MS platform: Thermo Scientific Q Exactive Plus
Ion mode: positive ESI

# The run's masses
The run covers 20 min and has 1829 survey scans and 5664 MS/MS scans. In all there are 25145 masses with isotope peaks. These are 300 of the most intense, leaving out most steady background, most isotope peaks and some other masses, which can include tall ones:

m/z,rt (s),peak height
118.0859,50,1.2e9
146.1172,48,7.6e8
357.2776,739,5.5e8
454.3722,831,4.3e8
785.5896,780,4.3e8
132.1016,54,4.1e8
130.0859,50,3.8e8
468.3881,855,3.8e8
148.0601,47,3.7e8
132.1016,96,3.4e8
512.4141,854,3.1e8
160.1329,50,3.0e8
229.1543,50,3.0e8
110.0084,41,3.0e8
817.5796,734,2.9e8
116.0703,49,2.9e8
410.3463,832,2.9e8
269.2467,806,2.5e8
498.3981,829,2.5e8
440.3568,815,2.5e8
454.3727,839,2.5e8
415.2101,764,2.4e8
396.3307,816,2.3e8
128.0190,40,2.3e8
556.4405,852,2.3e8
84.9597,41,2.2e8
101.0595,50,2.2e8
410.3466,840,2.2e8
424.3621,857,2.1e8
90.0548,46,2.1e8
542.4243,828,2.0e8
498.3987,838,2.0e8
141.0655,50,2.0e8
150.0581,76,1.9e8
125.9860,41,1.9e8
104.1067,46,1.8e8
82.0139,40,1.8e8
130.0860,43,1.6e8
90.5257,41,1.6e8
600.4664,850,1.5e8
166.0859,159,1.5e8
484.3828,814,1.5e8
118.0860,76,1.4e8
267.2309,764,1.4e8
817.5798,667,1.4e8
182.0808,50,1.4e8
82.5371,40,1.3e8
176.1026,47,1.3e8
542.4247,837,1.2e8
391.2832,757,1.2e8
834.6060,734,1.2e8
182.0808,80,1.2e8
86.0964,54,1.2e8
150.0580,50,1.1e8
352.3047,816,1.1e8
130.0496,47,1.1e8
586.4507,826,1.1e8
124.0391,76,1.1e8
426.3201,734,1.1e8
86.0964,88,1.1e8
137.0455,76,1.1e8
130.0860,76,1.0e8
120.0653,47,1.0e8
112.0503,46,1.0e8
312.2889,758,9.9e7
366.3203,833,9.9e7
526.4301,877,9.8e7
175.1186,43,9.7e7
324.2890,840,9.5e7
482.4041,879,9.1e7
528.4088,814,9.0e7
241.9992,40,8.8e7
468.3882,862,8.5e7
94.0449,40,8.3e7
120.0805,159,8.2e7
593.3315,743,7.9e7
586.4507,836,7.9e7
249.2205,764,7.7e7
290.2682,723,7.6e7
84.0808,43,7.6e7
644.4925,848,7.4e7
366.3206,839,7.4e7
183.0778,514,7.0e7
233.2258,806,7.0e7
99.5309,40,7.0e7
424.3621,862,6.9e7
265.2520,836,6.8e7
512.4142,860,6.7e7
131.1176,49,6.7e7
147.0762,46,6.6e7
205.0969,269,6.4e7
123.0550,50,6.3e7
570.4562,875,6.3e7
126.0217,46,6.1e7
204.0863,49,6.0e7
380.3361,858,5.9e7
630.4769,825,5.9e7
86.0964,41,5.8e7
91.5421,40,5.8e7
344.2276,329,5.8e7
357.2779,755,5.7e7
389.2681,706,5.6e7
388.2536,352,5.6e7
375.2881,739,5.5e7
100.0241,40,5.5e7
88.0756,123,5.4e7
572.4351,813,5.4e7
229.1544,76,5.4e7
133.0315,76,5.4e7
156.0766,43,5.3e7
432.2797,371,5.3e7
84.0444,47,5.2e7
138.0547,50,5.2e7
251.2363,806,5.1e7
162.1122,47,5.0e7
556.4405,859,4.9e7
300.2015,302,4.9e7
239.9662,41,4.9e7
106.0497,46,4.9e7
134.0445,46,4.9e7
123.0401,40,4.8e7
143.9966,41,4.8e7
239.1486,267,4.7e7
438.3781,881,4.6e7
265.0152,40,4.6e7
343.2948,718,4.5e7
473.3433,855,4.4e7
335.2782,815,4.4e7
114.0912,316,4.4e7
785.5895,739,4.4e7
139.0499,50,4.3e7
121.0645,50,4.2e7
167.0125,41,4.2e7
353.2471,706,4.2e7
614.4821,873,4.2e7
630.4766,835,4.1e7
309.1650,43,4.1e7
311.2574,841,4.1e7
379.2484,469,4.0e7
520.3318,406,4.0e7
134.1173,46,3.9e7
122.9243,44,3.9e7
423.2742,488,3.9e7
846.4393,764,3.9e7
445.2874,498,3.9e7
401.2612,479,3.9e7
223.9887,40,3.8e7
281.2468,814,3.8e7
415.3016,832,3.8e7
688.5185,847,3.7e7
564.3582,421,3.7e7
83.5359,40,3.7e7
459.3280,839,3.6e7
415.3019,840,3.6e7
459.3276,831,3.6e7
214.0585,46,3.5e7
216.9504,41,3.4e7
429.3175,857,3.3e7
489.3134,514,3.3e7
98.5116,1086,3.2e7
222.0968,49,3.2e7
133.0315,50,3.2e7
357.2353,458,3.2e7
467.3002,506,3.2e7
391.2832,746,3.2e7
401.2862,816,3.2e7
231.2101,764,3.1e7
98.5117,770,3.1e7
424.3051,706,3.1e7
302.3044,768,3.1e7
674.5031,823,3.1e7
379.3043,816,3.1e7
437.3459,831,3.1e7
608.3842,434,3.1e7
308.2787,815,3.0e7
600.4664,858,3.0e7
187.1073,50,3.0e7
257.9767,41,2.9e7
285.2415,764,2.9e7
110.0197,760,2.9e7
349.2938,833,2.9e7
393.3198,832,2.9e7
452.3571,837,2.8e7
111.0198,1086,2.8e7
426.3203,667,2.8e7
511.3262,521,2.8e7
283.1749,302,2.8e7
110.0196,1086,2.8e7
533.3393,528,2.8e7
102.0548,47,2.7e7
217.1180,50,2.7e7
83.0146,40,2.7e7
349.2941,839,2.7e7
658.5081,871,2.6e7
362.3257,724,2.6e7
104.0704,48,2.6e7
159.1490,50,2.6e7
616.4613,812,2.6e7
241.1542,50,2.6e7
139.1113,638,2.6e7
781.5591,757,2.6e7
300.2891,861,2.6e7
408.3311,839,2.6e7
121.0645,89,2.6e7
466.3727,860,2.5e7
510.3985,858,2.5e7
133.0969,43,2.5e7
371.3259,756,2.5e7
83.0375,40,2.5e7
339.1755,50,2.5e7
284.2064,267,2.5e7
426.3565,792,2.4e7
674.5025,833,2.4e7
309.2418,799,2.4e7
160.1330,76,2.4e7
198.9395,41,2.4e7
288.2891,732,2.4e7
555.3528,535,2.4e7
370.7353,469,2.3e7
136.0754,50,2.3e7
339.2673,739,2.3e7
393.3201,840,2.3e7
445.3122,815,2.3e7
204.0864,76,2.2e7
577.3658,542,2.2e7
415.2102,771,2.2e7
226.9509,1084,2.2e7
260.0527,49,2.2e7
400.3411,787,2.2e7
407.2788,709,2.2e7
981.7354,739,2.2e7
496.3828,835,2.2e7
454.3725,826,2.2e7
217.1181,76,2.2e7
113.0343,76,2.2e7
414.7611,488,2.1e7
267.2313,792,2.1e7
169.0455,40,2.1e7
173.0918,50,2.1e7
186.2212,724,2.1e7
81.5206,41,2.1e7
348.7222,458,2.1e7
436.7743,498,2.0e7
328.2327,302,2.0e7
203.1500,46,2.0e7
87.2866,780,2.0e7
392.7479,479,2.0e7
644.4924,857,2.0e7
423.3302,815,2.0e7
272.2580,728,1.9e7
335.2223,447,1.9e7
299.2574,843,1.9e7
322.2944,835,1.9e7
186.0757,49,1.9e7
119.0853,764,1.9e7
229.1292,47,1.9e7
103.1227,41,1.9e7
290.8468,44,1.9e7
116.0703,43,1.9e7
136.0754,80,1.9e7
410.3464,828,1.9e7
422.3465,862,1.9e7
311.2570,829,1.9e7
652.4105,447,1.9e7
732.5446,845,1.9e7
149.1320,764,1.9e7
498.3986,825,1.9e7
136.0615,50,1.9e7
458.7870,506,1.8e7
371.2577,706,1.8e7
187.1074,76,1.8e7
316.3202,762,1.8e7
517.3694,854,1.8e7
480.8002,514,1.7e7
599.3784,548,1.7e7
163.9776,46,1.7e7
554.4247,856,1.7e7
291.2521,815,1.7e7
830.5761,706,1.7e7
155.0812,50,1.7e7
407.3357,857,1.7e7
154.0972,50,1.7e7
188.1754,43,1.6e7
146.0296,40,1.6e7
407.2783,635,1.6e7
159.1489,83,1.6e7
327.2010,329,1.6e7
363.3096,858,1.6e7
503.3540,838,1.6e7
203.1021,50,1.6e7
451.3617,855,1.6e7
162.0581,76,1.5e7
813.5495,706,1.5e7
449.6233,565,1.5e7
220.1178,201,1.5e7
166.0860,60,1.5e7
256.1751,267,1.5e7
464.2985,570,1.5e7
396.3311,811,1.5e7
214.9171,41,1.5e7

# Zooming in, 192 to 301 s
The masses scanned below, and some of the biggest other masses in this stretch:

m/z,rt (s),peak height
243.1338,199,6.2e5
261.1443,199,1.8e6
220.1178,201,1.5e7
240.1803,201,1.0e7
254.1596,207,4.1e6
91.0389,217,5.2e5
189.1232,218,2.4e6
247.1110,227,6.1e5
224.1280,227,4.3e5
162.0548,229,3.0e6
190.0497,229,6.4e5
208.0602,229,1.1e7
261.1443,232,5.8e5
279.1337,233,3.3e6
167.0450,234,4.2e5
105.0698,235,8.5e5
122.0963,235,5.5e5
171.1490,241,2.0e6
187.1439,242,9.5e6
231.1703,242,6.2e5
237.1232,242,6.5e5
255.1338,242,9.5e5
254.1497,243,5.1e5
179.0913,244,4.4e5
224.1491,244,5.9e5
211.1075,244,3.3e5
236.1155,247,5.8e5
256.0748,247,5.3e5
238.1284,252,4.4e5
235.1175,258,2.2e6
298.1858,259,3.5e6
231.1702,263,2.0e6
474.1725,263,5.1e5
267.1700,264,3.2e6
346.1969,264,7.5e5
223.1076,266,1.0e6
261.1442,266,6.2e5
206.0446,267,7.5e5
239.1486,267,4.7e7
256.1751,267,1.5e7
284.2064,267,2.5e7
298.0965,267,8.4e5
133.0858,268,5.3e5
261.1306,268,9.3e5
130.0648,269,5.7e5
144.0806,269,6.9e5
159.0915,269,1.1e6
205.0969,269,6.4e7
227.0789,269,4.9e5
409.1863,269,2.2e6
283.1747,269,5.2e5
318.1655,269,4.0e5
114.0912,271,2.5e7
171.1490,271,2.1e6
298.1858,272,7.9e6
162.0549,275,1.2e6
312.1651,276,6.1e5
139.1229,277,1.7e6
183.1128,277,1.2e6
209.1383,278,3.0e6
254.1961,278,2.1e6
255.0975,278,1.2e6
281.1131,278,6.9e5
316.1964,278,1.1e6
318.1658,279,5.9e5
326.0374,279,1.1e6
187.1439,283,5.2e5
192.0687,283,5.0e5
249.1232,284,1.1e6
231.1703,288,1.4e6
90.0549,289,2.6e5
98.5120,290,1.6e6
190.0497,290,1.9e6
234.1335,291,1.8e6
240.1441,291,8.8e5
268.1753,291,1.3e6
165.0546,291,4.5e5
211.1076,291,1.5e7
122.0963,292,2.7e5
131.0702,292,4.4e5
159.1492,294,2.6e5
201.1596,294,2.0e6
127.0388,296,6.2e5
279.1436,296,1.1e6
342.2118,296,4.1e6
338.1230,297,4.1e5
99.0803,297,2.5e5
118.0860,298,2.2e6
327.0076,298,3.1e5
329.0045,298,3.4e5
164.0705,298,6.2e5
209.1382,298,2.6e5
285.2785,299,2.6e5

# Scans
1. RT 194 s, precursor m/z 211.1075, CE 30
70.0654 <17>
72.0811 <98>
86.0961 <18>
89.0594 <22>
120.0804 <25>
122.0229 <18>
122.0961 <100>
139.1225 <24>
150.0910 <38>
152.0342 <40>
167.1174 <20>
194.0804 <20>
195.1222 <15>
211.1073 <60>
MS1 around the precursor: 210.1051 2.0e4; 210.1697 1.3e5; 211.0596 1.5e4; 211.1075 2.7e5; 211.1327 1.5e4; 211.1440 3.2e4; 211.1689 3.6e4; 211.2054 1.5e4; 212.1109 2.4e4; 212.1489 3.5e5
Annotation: C10H15N2O3+; most likely C10H14N2O3 as [M+H]+. No structure assigned.
Assigned peaks: 70.0654: C4H8N+ | 72.0811: C4H10N+ | 86.0961: C5H12N+ | 89.0594: C4H9O2+ | 120.0804: C8H10N+ (C2H5NO3 lost) | 122.0229: C6H4NO2+ (C4H11NO lost) | 122.0961: C8H12N+ (C2H3NO3 lost) | 139.1225: C8H15N2+ (C2O3 lost) | 150.0910: C9H12NO+ (CH3NO2 lost) | 152.0342: C7H6NO3+ (C3H9N lost) | 167.1174: C9H15N2O+ (CO2 lost) | 194.0804: C10H12NO3+ (NH3 lost) | 211.1073: C10H15N2O3+ precursor
Chance of each structure for C10H14N2O3 [M+H]+: NCCCCn1c(C=O)ccc1C(=O)O (in silico): 0.12 | something else: 0.88

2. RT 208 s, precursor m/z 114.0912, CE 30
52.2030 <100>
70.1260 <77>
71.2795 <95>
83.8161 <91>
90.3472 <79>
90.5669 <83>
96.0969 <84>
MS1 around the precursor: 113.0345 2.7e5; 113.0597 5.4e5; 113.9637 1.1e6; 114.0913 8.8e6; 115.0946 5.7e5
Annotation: Ion formula probably C6H12NO+. A better scan would help confirm this. Much of the strong signal is not assigned to this ion.

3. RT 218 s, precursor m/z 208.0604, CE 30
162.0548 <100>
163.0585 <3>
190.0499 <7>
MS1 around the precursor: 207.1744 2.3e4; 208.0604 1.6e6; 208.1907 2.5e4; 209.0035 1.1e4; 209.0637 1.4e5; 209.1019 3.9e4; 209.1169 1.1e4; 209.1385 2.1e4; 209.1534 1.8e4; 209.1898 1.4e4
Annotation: C10H10NO4+; most likely C10H9NO4 as [M+H]+. No structure assigned.
Assigned peaks: 162.0548: C9H8NO2+ (CH2O2 lost) | 190.0499: C10H8NO3+ (H2O lost)
Chance of each structure for C10H9NO4 [M+H]+: 2-(6-hydroxy-2-oxo-1,3-dihydroindol-3-yl)acetic acid, O=C(O)CC1C(=O)Nc2cc(O)ccc21: 0.08 | 2-(7-hydroxy-2-oxo-1,3-dihydroindol-3-yl)acetic acid, O=C(O)CC1C(=O)Nc2c(O)cccc21: 0.07 | 2-(5-hydroxy-2-oxo-1,3-dihydroindol-3-yl)acetic acid, O=C(O)CC1C(=O)Nc2ccc(O)cc21 (in silico): 0.05 | something else: 0.80

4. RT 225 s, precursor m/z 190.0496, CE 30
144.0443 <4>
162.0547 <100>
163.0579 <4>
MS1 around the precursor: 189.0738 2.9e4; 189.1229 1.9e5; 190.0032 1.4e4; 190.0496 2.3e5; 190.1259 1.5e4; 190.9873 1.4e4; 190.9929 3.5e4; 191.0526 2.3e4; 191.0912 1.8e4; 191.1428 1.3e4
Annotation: Appears at about the same time as scan 3, and together they fit one molecule, C10H9NO4, as [M+H]+ there and [M+H-H2O]+ here. Without that clue: [M+H]+ of C10H7NO3; a weak lead is Kynurenic acid, O=C(O)c1cc(=O)c2ccccc2[nH]1 or something close to it. Likely class: Quinolines and derivatives.
Assigned peaks: 144.0443: C9H6NO+ (CH2O2 lost) | 162.0547: C9H8NO2+ (CO lost)
Chance of each structure for C10H7NO3 [M+H]+: Kynurenic acid, O=C(O)c1cc(=O)c2ccccc2[nH]1: 0.39 | 8-hydroxy-2-quinolinecarboxylic acid, O=C(O)c1ccc2cccc(O)c2n1: 0.05 | something else: 0.56

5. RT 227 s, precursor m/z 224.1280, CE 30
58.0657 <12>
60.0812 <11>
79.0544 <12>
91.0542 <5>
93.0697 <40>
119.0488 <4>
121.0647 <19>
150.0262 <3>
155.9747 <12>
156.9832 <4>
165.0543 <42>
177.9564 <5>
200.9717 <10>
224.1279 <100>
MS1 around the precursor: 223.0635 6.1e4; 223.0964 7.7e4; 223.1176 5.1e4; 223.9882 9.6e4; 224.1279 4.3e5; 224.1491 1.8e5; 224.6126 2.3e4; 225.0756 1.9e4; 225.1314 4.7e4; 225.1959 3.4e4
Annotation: Composition C12H18NO3+; not identified further.
Assigned peaks: 58.0657: C3H8N+ | 60.0812: C3H10N+ | 79.0544: C6H7+ | 91.0542: C7H7+ | 93.0697: C7H9+ | 119.0488: C8H7O+ | 121.0647: C8H9O+ | 165.0543: C9H9O3+ (C3H9N lost) | 224.1279: C12H18NO3+ precursor

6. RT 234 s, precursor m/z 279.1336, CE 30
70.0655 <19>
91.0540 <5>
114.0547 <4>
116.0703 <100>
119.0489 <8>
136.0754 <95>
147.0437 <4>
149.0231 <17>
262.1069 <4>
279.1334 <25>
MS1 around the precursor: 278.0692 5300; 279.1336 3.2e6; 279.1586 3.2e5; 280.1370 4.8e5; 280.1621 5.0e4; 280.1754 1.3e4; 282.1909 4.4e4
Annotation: tyrosyl-proline, C14H18N2O4, [M+H]+, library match (level 2). SMILES NC(Cc1ccc(O)cc1)C(=O)N1CCCC1C(=O)O. Class: Carboxylic acids and derivatives.
Assigned peaks: 70.0655: C4H8N+ pyrrolinium (proline/pyrrolidine immonium) | 91.0540: C7H7+ benzyl/tropylium | 114.0547: C5H8NO2+ | 116.0703: C5H10NO2+ | 119.0489: C8H7O+ | 136.0754: C8H10NO+ tyrosine immonium | 147.0437: C9H7O2+ | 149.0231: C8H5O3+ | 262.1069: C14H16NO4+ (NH3 lost) | 279.1334: C14H19N2O4+ precursor

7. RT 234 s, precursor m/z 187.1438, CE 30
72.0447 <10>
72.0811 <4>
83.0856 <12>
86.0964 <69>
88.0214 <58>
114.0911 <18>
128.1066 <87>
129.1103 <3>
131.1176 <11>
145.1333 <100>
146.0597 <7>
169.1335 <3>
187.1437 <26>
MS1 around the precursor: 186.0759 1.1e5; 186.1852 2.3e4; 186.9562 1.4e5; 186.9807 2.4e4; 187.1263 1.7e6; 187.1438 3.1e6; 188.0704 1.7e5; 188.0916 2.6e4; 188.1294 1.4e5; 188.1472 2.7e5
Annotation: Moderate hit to N-(5-acetamidopentyl)acetamide, N(CCCCCNC(C)=O)C(C)=O; C9H18N2O2 as [M+H]+. The formula is firmer than the structure. Belongs to Carboxylic acids and derivatives.
Assigned peaks: 72.0447: C3H6NO+ | 86.0964: C5H12N+ | 114.0911: C6H12NO+ (C3H7NO lost) | 128.1066: C7H14NO+ (C2H5NO lost) | 131.1176: C6H15N2O+ (C3H4O lost) | 145.1333: C7H17N2O+ (C2H2O lost) | 169.1335: C9H17N2O+ (H2O lost) | 187.1437: C9H19N2O2+ precursor

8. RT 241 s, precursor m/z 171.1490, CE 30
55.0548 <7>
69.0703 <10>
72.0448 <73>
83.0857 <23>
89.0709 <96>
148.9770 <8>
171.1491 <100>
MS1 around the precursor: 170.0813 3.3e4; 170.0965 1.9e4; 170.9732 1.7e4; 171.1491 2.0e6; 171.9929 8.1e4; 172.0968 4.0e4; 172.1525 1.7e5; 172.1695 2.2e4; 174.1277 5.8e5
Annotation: C9H19N2O+; most likely C9H18N2O as [M+H]+. No structure assigned.
Assigned peaks: 55.0548: C4H7+ | 69.0703: C5H9+ | 72.0448: C3H6NO+ (C6H13N lost) | 83.0857: C6H11+ (C3H8N2O lost) | 89.0709: C3H9N2O+ (C6H10 lost) | 171.1491: C9H19N2O+ precursor
Chance of each structure for C9H18N2O [M+H]+: 3-Cyclohexyl-1,1-dimethylurea, CN(C)C(=O)NC1CCCCC1: 0.28 | something else: 0.72

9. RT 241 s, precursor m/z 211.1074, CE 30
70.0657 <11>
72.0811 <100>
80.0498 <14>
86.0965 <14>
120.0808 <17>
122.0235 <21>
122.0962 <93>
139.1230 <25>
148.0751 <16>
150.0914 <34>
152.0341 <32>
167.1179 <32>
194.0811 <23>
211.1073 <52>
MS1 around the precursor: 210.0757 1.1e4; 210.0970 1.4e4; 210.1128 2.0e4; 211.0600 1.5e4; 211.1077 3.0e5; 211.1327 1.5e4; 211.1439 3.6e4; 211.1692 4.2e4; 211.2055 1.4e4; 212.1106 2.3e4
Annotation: C10H15N2O3+; most likely C10H14N2O3 as [M+H]+. No structure assigned.
Assigned peaks: 70.0657: C4H8N+ | 72.0811: C4H10N+ | 80.0498: C5H6N+ | 86.0965: C5H12N+ | 120.0808: C8H10N+ (C2H5NO3 lost) | 122.0235: C6H4NO2+ (C4H11NO lost) | 122.0962: C8H12N+ (C2H3NO3 lost) | 139.1230: C8H15N2+ (C2O3 lost) | 148.0751: C9H10NO+ (CH5NO2 lost) | 150.0914: C9H12NO+ (CH3NO2 lost) | 152.0341: C7H6NO3+ (C3H9N lost) | 167.1179: C9H15N2O+ (CO2 lost) | 194.0811: C10H12NO3+ (NH3 lost) | 211.1073: C10H15N2O3+ precursor
Chance of each structure for C10H14N2O3 [M+H]+: NCCCCn1c(C=O)ccc1C(=O)O (in silico): 0.12 | something else: 0.88

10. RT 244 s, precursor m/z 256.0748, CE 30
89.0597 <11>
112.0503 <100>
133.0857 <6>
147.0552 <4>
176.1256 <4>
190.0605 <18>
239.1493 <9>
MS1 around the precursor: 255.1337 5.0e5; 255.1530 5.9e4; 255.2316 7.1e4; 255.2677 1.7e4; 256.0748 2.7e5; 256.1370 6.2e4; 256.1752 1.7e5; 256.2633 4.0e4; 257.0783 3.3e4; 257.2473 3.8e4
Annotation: Formula candidates: C10H14N3O3S+ 0.93. If right, neutral C10H13N3O3S, [M+H]+. Assuming C10H14N3O3S+: assigned product ions: 190.0605 C9H8N3O2+, 147.0552 C8H7N2O+, 112.0503 C4H6N3O+, 89.0597 C4H9O2+. The spectrum may be mixed.

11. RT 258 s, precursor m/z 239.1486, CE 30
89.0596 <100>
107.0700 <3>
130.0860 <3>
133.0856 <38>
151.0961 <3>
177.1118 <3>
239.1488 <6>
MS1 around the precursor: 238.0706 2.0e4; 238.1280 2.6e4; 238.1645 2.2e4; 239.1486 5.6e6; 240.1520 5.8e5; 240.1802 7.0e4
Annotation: Likely pentaethylene glycol, OCCOCCOCCOCCOCCO (C10H22O6, [M+H]+). Likely class: Organooxygen compounds.
Assigned peaks: 89.0596: C4H9O2+ | 239.1488: C10H23O6+ precursor
Chance of each structure for C10H22O6 [M+H]+: pentaethylene glycol, OCCOCCOCCOCCOCCO: 0.90 | something else: 0.10

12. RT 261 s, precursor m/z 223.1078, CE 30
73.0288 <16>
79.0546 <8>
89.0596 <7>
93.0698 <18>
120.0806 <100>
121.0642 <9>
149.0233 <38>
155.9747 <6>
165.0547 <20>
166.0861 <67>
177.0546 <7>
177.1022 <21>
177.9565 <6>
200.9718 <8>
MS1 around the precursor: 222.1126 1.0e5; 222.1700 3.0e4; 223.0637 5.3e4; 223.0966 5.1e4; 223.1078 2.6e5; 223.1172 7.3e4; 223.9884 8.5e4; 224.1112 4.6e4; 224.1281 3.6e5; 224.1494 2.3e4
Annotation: C11H14N2O3, [M+H]+: Glycyl-L-phenylalanine or an isomer (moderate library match). NCC(=O)NC(Cc1ccccc1)C(=O)O. Compound class: Organic acids and derivatives / Carboxylic acids and derivatives.
Assigned peaks: 79.0546: C6H7+ | 93.0698: C7H9+ | 120.0806: C8H10N+ | 121.0642: C8H9O+ | 165.0547: C9H9O3+ (C2H6N2 lost) | 166.0861: C9H12NO2+ (C2H3NO lost) | 177.1022: C10H13N2O+ (CH2O2 lost)

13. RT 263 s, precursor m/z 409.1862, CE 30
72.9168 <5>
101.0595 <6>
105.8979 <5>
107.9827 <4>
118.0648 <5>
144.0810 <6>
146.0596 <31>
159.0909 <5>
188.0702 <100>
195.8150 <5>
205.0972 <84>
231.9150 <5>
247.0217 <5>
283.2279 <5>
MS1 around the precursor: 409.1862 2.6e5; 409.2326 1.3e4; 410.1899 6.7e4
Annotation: Composition C22H25N4O4+; not identified further. Likely class: Indoles and derivatives.
Assigned peaks: 101.0595: C5H9O2+ | 118.0648: C8H8N+ | 144.0810: C10H10N+ | 146.0596: C9H8NO+ | 159.0909: C10H11N2+ | 188.0702: C11H10NO2+ | 205.0972: C11H13N2O2+

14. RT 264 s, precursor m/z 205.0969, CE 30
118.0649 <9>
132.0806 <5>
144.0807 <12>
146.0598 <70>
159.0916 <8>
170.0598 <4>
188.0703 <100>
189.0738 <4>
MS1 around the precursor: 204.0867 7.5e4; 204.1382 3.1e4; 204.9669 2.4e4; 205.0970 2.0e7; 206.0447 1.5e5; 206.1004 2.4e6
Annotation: Tryptophan, C11H12N2O2, [M+H]+, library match (level 2). SMILES NC(Cc1c[nH]c2ccccc12)C(=O)O The spectrum does not separate it from O=C(O)CNCc1c[nH]c2ccccc12. Class: Indoles and derivatives.
Assigned peaks: 118.0649: C8H8N+ (C3H5NO2 lost) | 132.0806: C9H10N+ (C2H3NO2 lost) | 144.0807: C10H10N+ (CH3NO2 lost) | 146.0598: C9H8NO+ (C2H5NO lost) | 159.0916: C10H11N2+ (CH2O2 lost) | 170.0598: C11H8NO+ (H2O + NH3 lost) | 188.0703: C11H10NO2+ (NH3 lost)

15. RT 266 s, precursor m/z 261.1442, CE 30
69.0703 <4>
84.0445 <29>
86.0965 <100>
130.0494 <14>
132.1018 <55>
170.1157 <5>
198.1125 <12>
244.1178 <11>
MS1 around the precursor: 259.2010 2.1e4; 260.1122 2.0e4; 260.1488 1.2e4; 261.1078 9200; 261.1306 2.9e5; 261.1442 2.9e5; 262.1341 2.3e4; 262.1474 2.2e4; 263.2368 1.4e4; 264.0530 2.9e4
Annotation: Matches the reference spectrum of gamma-Glutamylleucine. Formula C11H20N2O5, ion [M+H]+, structure CC(C)CC(NC(=O)CCC(N)C(=O)O)C(=O)O. Isomers are not excluded. Compound class: Carboxylic acids and derivatives.
Assigned peaks: 84.0445: C4H6NO+ | 86.0965: C5H12N+ | 130.0494: C5H8NO3+ | 132.1018: C6H14NO2+ | 198.1125: C10H16NO3+ (CH5NO2 lost) | 244.1178: C11H18NO5+ (NH3 lost)

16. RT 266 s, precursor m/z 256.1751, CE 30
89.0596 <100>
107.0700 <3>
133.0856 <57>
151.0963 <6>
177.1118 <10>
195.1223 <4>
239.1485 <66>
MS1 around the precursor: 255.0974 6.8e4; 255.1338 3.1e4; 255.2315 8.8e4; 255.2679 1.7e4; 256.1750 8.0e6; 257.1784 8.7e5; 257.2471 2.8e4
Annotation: Appears at about the same time as scan 11, and together they fit one molecule, C10H22O6, as [M+H]+ there and [M+NH4]+ here. Best structure, with high confidence: pentaethylene glycol, OCCOCCOCCOCCOCCO (C10H22O6, [M+NH4]+). Likely class: Organooxygen compounds.
Assigned peaks: 89.0596: C4H9O2+ | 151.0963: C6H15O4+ | 177.1118: C8H17O4+ | 195.1223: C8H19O5+ (C2H7NO lost) | 239.1485: C10H23O6+ (NH3 lost)
Chance of each structure for C10H22O6 [M+NH4]+: pentaethylene glycol, OCCOCCOCCOCCOCCO: 0.91 | something else: 0.09

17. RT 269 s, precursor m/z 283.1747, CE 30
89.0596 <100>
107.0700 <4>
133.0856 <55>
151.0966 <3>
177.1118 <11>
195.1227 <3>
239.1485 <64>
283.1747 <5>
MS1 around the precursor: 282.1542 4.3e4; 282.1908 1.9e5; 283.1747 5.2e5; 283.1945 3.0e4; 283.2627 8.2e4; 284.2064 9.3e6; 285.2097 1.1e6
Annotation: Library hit: Hexaethylene glycol; C12H26O7; [M+H]+; C(COCCO)OCCOCCOCCOCCO. (Organooxygen compounds).
Assigned peaks: 89.0596: C4H9O2+ | 151.0966: C6H15O4+ | 177.1118: C8H17O4+ | 195.1227: C8H19O5+ (C4H8O2 lost) | 239.1485: C10H23O6+ (C2H4O lost) | 283.1747: C12H27O7+ precursor

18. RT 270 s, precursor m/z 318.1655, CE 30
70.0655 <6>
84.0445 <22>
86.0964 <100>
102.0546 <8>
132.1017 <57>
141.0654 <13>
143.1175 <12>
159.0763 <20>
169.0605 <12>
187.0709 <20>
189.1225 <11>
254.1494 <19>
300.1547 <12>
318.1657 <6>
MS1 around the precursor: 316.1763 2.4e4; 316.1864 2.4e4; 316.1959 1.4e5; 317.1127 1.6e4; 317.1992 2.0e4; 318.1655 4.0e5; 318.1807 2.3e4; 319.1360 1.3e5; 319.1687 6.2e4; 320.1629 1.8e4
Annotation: C13H24N3O6+; most likely C13H23N3O6 as [M+H]+. No structure assigned. Likely class: Carboxylic acids and derivatives.
Assigned peaks: 70.0655: C4H8N+ | 84.0445: C4H6NO+ | 86.0964: C5H12N+ | 102.0546: C4H8NO2+ | 132.1017: C6H14NO2+ | 141.0654: C6H9N2O2+ | 143.1175: C7H15N2O+ | 159.0763: C6H11N2O3+ | 169.0605: C7H9N2O3+ | 187.0709: C7H11N2O4+ | 189.1225: C8H17N2O3+ | 254.1494: C12H20N3O3+ (CH2O2 + H2O lost) | 300.1547: C13H22N3O5+ (H2O lost) | 318.1657: C13H24N3O6+ precursor
Chance of each structure for C13H23N3O6 [M+H]+: Glu-Gly-Leu, CC(C)CC(NC(=O)CNC(=O)C(N)CCC(=O)O)C(=O)O: 0.16 | Glu-Gly-Ile, CCC(C)C(NC(=O)CNC(=O)C(N)CCC(=O)O)C(=O)O: 0.08 | something else: 0.76

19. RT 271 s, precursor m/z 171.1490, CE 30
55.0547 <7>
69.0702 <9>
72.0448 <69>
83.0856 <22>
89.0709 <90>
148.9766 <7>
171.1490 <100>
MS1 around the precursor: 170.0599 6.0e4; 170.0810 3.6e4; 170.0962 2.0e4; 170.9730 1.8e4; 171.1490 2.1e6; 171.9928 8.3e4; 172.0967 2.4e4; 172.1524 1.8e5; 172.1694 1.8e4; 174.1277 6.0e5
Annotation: C9H19N2O+; most likely C9H18N2O as [M+H]+. No structure assigned.
Assigned peaks: 55.0547: C4H7+ | 69.0702: C5H9+ | 72.0448: C3H6NO+ (C6H13N lost) | 83.0856: C6H11+ (C3H8N2O lost) | 89.0709: C3H9N2O+ (C6H10 lost) | 171.1490: C9H19N2O+ precursor
Chance of each structure for C9H18N2O [M+H]+: 3-Cyclohexyl-1,1-dimethylurea, CN(C)C(=O)NC1CCCCC1: 0.28 | something else: 0.72

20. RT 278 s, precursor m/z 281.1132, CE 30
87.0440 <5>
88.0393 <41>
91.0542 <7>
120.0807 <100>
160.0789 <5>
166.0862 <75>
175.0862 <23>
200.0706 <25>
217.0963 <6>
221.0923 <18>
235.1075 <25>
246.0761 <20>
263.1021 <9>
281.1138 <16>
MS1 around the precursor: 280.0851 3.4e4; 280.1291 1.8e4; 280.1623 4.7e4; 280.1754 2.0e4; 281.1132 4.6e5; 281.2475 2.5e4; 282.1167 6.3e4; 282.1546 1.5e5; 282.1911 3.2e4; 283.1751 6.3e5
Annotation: Level 2: Asp-Phe | C13H16N2O5 | [M+H]+ | c1(CC(NC(=O)C(N)CC(=O)O)C(=O)O)ccccc1. Belongs to Organic acids and derivatives / Carboxylic acids and derivatives.
Assigned peaks: 88.0393: C3H6NO2+ | 91.0542: C7H7+ benzyl/tropylium | 120.0807: C8H10N+ phenylalanine immonium | 166.0862: C9H12NO2+ | 175.0862: C10H11N2O+ | 200.0706: C12H10NO2+ | 217.0963: C12H13N2O2+ (CH2O2 + H2O lost) | 221.0923: C11H13N2O3+ (C2H4O2 lost) | 235.1075: C12H15N2O3+ (CH2O2 lost) | 246.0761: C13H12NO4+ (H2O + NH3 lost) | 263.1021: C13H15N2O4+ (H2O lost) | 281.1138: C13H17N2O5+ precursor

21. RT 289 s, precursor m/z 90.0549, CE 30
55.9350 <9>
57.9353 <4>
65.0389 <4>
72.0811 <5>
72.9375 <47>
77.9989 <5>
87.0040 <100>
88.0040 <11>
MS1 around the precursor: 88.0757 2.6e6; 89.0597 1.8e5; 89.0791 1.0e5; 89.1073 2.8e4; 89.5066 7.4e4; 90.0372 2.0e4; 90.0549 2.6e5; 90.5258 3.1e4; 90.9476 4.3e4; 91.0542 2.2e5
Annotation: Composition C3H8NO2+; not identified further. Much of the strong signal is not assigned to this ion.

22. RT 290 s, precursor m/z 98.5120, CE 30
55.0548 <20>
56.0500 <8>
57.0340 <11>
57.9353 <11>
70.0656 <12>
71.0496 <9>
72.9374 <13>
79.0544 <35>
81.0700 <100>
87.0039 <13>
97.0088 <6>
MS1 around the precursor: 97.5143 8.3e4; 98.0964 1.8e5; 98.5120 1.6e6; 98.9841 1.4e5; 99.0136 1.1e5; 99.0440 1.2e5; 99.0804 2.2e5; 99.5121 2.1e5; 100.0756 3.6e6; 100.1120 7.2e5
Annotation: No confident match or formula.

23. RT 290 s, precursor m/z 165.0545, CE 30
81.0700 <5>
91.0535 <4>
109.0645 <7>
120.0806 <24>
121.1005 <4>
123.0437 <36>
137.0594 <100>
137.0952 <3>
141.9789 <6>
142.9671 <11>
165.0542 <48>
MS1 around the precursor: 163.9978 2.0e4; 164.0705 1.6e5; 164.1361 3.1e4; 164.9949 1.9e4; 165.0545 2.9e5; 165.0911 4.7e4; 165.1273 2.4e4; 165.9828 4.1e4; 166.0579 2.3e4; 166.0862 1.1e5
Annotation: Mass differences fit CO to 137.0594, C2H2O to 123.0437. Formula candidates: C9H9O3+ 0.94. Assuming C9H9O3+: assigned product ions: 137.0594 C8H9O2+, 123.0437 C7H7O2+, 109.0645 C7H9O+, 81.0700 C6H9+.

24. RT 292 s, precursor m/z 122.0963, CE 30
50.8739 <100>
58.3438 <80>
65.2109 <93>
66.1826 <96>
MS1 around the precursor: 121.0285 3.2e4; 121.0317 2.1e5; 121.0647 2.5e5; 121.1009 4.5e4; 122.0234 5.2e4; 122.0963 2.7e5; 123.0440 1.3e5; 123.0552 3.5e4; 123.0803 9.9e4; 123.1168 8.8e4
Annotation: Composition C8H12N+; not identified further. Possibly formed in the source. Much of the strong signal is not assigned to this ion.

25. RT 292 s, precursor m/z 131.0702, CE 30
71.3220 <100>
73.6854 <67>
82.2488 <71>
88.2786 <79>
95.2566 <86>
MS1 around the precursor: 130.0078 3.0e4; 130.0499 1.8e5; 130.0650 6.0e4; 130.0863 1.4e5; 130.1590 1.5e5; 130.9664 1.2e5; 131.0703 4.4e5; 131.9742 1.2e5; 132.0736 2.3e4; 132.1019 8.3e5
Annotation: Ion formula probably C6H11O3+. A better scan would help confirm this. Much of the strong signal is not assigned to this ion.

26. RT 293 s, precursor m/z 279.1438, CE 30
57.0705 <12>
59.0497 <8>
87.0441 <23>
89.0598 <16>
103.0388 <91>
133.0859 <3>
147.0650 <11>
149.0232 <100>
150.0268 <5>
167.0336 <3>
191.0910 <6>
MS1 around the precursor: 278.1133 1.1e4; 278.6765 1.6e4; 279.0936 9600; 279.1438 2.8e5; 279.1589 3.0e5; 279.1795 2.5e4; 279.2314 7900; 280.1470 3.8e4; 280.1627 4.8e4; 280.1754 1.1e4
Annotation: C12H23O7+; most likely C12H22O7 as [M+H]+. No structure assigned. The spectrum may be mixed.
Assigned peaks: 57.0705: C4H9+ | 59.0497: C3H7O+ | 87.0441: C4H7O2+ | 89.0598: C4H9O2+ | 103.0388: C4H7O3+ | 147.0650: C6H11O4+ | 149.0232: C8H5O3+ | 191.0910: C8H15O5+ (C4H8O2 lost)
Chance of each structure for C12H22O7 [M+H]+: 1,4,7,10,13,16-hexaoxacyclooctadecan-2-one, O=C1COCCOCCOCCOCCOCCO1: 0.44 | C1=COCCOOCCOCCOCCOCCO1 (in silico): 0.03 | something else: 0.53

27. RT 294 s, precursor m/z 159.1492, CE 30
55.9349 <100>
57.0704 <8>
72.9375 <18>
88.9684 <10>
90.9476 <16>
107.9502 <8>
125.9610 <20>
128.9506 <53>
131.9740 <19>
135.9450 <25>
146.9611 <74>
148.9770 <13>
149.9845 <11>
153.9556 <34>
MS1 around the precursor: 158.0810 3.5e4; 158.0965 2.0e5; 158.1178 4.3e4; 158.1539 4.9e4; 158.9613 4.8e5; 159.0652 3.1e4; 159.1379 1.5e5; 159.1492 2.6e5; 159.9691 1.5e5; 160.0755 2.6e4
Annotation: Likely inorganic or metal-containing ion. The spectrum may be mixed.

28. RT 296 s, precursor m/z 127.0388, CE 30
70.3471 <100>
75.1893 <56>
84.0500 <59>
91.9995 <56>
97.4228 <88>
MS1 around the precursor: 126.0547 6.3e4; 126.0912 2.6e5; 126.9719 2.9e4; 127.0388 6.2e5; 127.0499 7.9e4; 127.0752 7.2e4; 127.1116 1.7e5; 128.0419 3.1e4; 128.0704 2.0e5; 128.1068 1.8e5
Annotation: Composition C6H7O3+; not identified further. Another ion of the same compound would help confirm this. Much of the strong signal is not assigned to this ion.

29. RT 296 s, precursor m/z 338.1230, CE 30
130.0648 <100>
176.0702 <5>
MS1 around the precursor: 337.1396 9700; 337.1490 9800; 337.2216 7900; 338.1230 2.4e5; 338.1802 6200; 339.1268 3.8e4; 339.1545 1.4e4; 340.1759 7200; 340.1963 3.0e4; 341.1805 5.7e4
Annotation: [M+H]+ of C16H19NO7; a weak lead is 1-DL-(Indole-3-acetyl)-myo-inositol, O=C(Cc1c[nH]c2ccccc12)OC1C(O)C(O)C(O)C(O)C1O or something close to it. Likely class: Indoles and derivatives.
Assigned peaks: 130.0648: C9H8N+ | 176.0702: C10H10NO2+
Chance of each structure for C16H19NO7 [M+H]+: 1-DL-(Indole-3-acetyl)-myo-inositol, O=C(Cc1c[nH]c2ccccc12)OC1C(O)C(O)C(O)C(O)C1O: 0.14 | Iaa-glucose, O=C(Cc1c[nH]c2ccccc12)OC1OC(CO)C(O)C(O)C1O: 0.14 | something else: 0.72

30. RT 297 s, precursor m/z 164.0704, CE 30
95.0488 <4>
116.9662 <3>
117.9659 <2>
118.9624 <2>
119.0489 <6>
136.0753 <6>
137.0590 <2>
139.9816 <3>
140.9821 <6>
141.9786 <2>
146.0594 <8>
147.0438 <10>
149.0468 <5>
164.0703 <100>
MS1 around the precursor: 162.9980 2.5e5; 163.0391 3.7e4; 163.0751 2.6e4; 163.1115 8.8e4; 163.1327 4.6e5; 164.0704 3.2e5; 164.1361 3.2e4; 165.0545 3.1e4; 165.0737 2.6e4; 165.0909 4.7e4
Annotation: C9H10NO2+; most likely C9H9NO2 as [M+H]+. No structure assigned.
Assigned peaks: 95.0488: C6H7O+ (C3H3NO lost) | 119.0489: C8H7O+ (CH3NO lost) | 136.0753: C8H10NO+ (CO lost) | 137.0590: C8H9O2+ (HCN lost) | 146.0594: C9H8NO+ (H2O lost) | 147.0438: C9H7O2+ (NH3 lost) | 149.0468: C8H7NO2+• | 164.0703: C9H10NO2+ precursor

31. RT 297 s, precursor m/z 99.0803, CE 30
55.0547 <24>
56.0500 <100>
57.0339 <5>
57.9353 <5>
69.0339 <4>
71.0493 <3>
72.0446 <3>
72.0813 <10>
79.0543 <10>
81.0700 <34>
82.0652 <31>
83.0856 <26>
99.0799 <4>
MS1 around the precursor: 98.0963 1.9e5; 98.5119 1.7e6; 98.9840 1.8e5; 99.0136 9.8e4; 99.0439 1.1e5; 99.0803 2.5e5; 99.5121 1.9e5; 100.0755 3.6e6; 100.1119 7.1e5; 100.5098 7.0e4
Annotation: Composition C6H11O+; not identified further. The spectrum may be mixed.

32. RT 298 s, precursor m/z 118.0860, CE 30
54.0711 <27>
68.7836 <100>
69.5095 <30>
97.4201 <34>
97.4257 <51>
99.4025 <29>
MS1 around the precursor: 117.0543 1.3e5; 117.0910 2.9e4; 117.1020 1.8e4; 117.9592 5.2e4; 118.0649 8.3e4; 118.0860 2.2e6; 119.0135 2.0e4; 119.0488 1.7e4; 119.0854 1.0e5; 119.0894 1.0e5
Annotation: Composition C5H12NO2+; not identified further. A better scan would help confirm this. Much of the strong signal is not assigned to this ion.

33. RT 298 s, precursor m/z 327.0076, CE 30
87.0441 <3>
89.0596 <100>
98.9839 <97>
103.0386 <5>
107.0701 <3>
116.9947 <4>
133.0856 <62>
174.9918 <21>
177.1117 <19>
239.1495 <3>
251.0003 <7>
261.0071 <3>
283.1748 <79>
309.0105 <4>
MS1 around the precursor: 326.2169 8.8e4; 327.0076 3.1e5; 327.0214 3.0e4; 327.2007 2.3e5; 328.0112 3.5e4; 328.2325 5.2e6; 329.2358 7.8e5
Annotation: C9H19Cl3O4P+; most likely C9H18Cl3O4P as [M+H]+. No structure assigned.

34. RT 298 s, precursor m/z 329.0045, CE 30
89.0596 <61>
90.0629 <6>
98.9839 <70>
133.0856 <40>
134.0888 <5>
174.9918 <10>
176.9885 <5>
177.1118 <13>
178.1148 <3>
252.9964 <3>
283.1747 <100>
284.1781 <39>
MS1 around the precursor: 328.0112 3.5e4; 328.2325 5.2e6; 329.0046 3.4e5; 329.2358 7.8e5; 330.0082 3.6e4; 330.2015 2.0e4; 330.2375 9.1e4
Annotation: Ion formula probably C9H19Cl3O4P+. The selected precursor is its M+2 isotope peak. The spectrum may be mixed.

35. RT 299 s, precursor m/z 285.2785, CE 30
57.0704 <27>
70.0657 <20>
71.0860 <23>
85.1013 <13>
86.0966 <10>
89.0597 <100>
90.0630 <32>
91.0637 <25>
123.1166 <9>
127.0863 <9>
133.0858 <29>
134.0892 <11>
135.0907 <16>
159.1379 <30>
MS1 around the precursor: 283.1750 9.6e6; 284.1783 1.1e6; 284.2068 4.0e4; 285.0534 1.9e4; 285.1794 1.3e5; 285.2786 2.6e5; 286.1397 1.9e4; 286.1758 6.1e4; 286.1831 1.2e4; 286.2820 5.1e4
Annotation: Low-mass fragments fit 159.1379 C9H19O2+, 89.0597 C4H9O2+, 85.1013 C6H13+, 71.0860 C5H11+, 57.0704 C4H9+.

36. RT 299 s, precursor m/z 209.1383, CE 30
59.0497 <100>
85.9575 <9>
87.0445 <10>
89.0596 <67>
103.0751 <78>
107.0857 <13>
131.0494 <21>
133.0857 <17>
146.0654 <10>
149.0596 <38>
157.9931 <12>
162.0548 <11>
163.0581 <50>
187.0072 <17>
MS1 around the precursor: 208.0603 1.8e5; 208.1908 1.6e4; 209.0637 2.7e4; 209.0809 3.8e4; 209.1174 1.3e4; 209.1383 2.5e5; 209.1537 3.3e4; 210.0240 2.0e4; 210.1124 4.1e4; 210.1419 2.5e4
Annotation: Likely COCCOCCOCCOCCO (C9H20O5, [M+H]+). Likely class: Organooxygen compounds.
Assigned peaks: 59.0497: C3H7O+ | 87.0445: C4H7O2+ | 89.0596: C4H9O2+ | 103.0751: C5H11O2+ | 107.0857: C8H11+
Chance of each structure for C9H20O5 [M+H]+: COCCOCCOCCOCCO: 0.77 | something else: 0.23

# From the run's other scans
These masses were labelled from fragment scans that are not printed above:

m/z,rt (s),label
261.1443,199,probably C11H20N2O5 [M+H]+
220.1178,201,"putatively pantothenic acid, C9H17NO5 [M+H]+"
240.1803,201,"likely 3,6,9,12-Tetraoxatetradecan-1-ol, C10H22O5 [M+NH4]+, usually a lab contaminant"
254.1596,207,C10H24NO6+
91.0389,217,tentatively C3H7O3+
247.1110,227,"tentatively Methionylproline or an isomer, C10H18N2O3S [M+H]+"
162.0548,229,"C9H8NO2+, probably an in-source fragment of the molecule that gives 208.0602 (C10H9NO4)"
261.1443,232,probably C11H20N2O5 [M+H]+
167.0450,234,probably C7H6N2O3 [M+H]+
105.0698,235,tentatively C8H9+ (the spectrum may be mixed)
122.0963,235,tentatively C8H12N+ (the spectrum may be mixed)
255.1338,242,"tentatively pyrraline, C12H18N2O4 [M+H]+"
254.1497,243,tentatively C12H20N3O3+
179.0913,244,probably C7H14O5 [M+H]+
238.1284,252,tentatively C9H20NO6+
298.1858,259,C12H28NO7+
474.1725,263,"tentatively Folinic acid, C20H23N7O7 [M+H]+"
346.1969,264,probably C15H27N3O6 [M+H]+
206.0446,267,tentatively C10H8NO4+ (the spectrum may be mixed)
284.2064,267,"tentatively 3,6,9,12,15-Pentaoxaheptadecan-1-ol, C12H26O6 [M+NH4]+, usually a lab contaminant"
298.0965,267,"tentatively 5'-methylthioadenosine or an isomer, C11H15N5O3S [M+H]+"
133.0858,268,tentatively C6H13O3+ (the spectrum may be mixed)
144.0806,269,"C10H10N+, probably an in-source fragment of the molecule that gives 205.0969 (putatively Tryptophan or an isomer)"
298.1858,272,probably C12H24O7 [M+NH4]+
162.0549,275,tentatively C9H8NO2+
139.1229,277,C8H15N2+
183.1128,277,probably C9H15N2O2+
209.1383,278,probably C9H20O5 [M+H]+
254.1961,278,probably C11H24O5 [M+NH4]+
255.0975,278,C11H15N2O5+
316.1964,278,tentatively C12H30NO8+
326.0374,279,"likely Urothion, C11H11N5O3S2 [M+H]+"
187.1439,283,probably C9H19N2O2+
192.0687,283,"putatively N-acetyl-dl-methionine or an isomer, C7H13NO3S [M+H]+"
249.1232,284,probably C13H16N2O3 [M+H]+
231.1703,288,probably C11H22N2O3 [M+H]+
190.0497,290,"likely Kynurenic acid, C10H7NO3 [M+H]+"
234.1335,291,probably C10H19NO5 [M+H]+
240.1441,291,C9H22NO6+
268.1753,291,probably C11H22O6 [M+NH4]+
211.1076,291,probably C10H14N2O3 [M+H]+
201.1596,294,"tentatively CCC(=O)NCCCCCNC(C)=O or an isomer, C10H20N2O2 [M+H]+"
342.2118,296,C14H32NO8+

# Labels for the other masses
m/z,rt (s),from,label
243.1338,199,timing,probably [M+H-H2O]+ of the molecule that gives 261.1443 (C11H20N2O5)
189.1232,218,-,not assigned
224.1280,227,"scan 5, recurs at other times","C12H18NO3+ (perhaps background, or a peak's tail)"
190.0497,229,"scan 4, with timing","tentatively Kynurenic acid or an isomer, C10H7NO3 [M+H]+, though it may just be [M+H-H2O]+ of the molecule that gives 208.0602 (C10H9NO4)"
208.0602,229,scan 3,probably C10H9NO4 [M+H]+
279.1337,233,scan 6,"putatively tyrosyl-proline, C14H18N2O4 [M+H]+"
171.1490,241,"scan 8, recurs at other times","probably C9H18N2O [M+H]+ (perhaps background, or a peak's tail)"
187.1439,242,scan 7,"tentatively N-(5-acetamidopentyl)acetamide or an isomer, C9H18N2O2 [M+H]+"
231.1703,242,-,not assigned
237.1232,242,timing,probably [M+H-H2O]+ of the molecule that gives 255.1338 (tentatively pyrraline)
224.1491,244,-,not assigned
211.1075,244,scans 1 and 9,probably C10H14N2O3 [M+H]+
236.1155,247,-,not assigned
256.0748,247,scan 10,not assigned
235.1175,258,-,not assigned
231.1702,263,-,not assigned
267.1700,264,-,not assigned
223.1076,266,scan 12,"tentatively Glycyl-L-phenylalanine or an isomer, C11H14N2O3 [M+H]+"
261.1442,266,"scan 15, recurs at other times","putatively gamma-Glutamylleucine or an isomer, C11H20N2O5 [M+H]+ (perhaps background, or a peak's tail)"
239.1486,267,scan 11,"likely pentaethylene glycol, C10H22O6 [M+H]+, usually a lab contaminant"
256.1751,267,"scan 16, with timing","probably [M+NH4]+ of the molecule that gives 239.1486 (likely pentaethylene glycol), usually a lab contaminant"
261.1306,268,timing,"probably [M+Na]+ of the molecule that gives 239.1486 (likely pentaethylene glycol), usually a lab contaminant"
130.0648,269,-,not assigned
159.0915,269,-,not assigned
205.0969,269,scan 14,"putatively Tryptophan or an isomer, C11H12N2O2 [M+H]+"
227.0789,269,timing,probably [M+Na]+ of the molecule that gives 205.0969 (putatively Tryptophan or an isomer)
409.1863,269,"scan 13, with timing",probably [2M+H]+ of the molecule that gives 205.0969 (putatively Tryptophan or an isomer)
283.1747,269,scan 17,"putatively Hexaethylene glycol, C12H26O7 [M+H]+, usually a lab contaminant"
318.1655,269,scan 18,probably C13H23N3O6 [M+H]+
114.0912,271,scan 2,tentatively C6H12NO+ (the spectrum may be mixed)
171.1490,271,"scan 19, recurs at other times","probably C9H18N2O [M+H]+ (perhaps background, or a peak's tail)"
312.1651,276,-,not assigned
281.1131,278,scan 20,"putatively Asp-Phe, C13H16N2O5 [M+H]+"
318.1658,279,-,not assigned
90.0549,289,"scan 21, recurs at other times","probably C3H8NO2+ (the spectrum may be mixed) (perhaps background, or a peak's tail)"
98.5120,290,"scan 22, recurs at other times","not assigned (perhaps background, or a peak's tail)"
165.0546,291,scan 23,not assigned
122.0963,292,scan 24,probably C8H12N+ (the spectrum may be mixed)
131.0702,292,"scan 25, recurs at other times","tentatively C6H11O3+ (the spectrum may be mixed) (perhaps background, or a peak's tail)"
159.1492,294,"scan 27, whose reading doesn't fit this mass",not assigned
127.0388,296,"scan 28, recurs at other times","probably C6H7O3+ (the spectrum may be mixed) (perhaps background, or a peak's tail)"
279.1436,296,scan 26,probably C12H22O7 [M+H]+ (the spectrum may be mixed)
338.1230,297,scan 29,"tentatively 1-DL-(Indole-3-acetyl)-myo-inositol or an isomer, C16H19NO7 [M+H]+"
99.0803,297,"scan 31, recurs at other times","probably C6H11O+ (the spectrum may be mixed) (perhaps background, or a peak's tail)"
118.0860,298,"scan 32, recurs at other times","probably C5H12NO2+ (the spectrum may be mixed) (perhaps background, or a peak's tail)"
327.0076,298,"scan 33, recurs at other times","probably C9H18Cl3O4P [M+H]+ (perhaps background, or a peak's tail)"
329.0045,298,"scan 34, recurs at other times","perhaps an isotope peak of C9H19Cl3O4P+ (perhaps background, or a peak's tail)"
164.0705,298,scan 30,probably C9H9NO2 [M+H]+
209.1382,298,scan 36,"likely COCCOCCOCCOCCO, C9H20O5 [M+H]+, usually a lab contaminant"
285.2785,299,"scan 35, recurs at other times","not assigned (perhaps background, or a peak's tail)"

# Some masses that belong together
- At 199 s, 2 masses probably come from one molecule, C11H20N2O5: 261.1443 [M+H]+ and 243.1338 [M+H-H2O]+.
- At 229 s, 2 masses probably come from one molecule, C10H9NO4: 208.0602 [M+H]+ and 162.0548 fragment.
- At 242 s, 2 masses probably come from one molecule, tentatively pyrraline (C12H18N2O4): 255.1338 [M+H]+ and 237.1232 [M+H-H2O]+.
- At 267 s, 3 masses probably come from one molecule, likely pentaethylene glycol (C10H22O6), usually a lab contaminant: 239.1486 [M+H]+, 261.1306 [M+Na]+ and 256.1751 [M+NH4]+.
- At 269 s, 4 masses probably come from one molecule, putatively Tryptophan or an isomer (C11H12N2O2): 205.0969 [M+H]+, 227.0789 [M+Na]+, 409.1863 [2M+H]+ and 144.0806 fragment.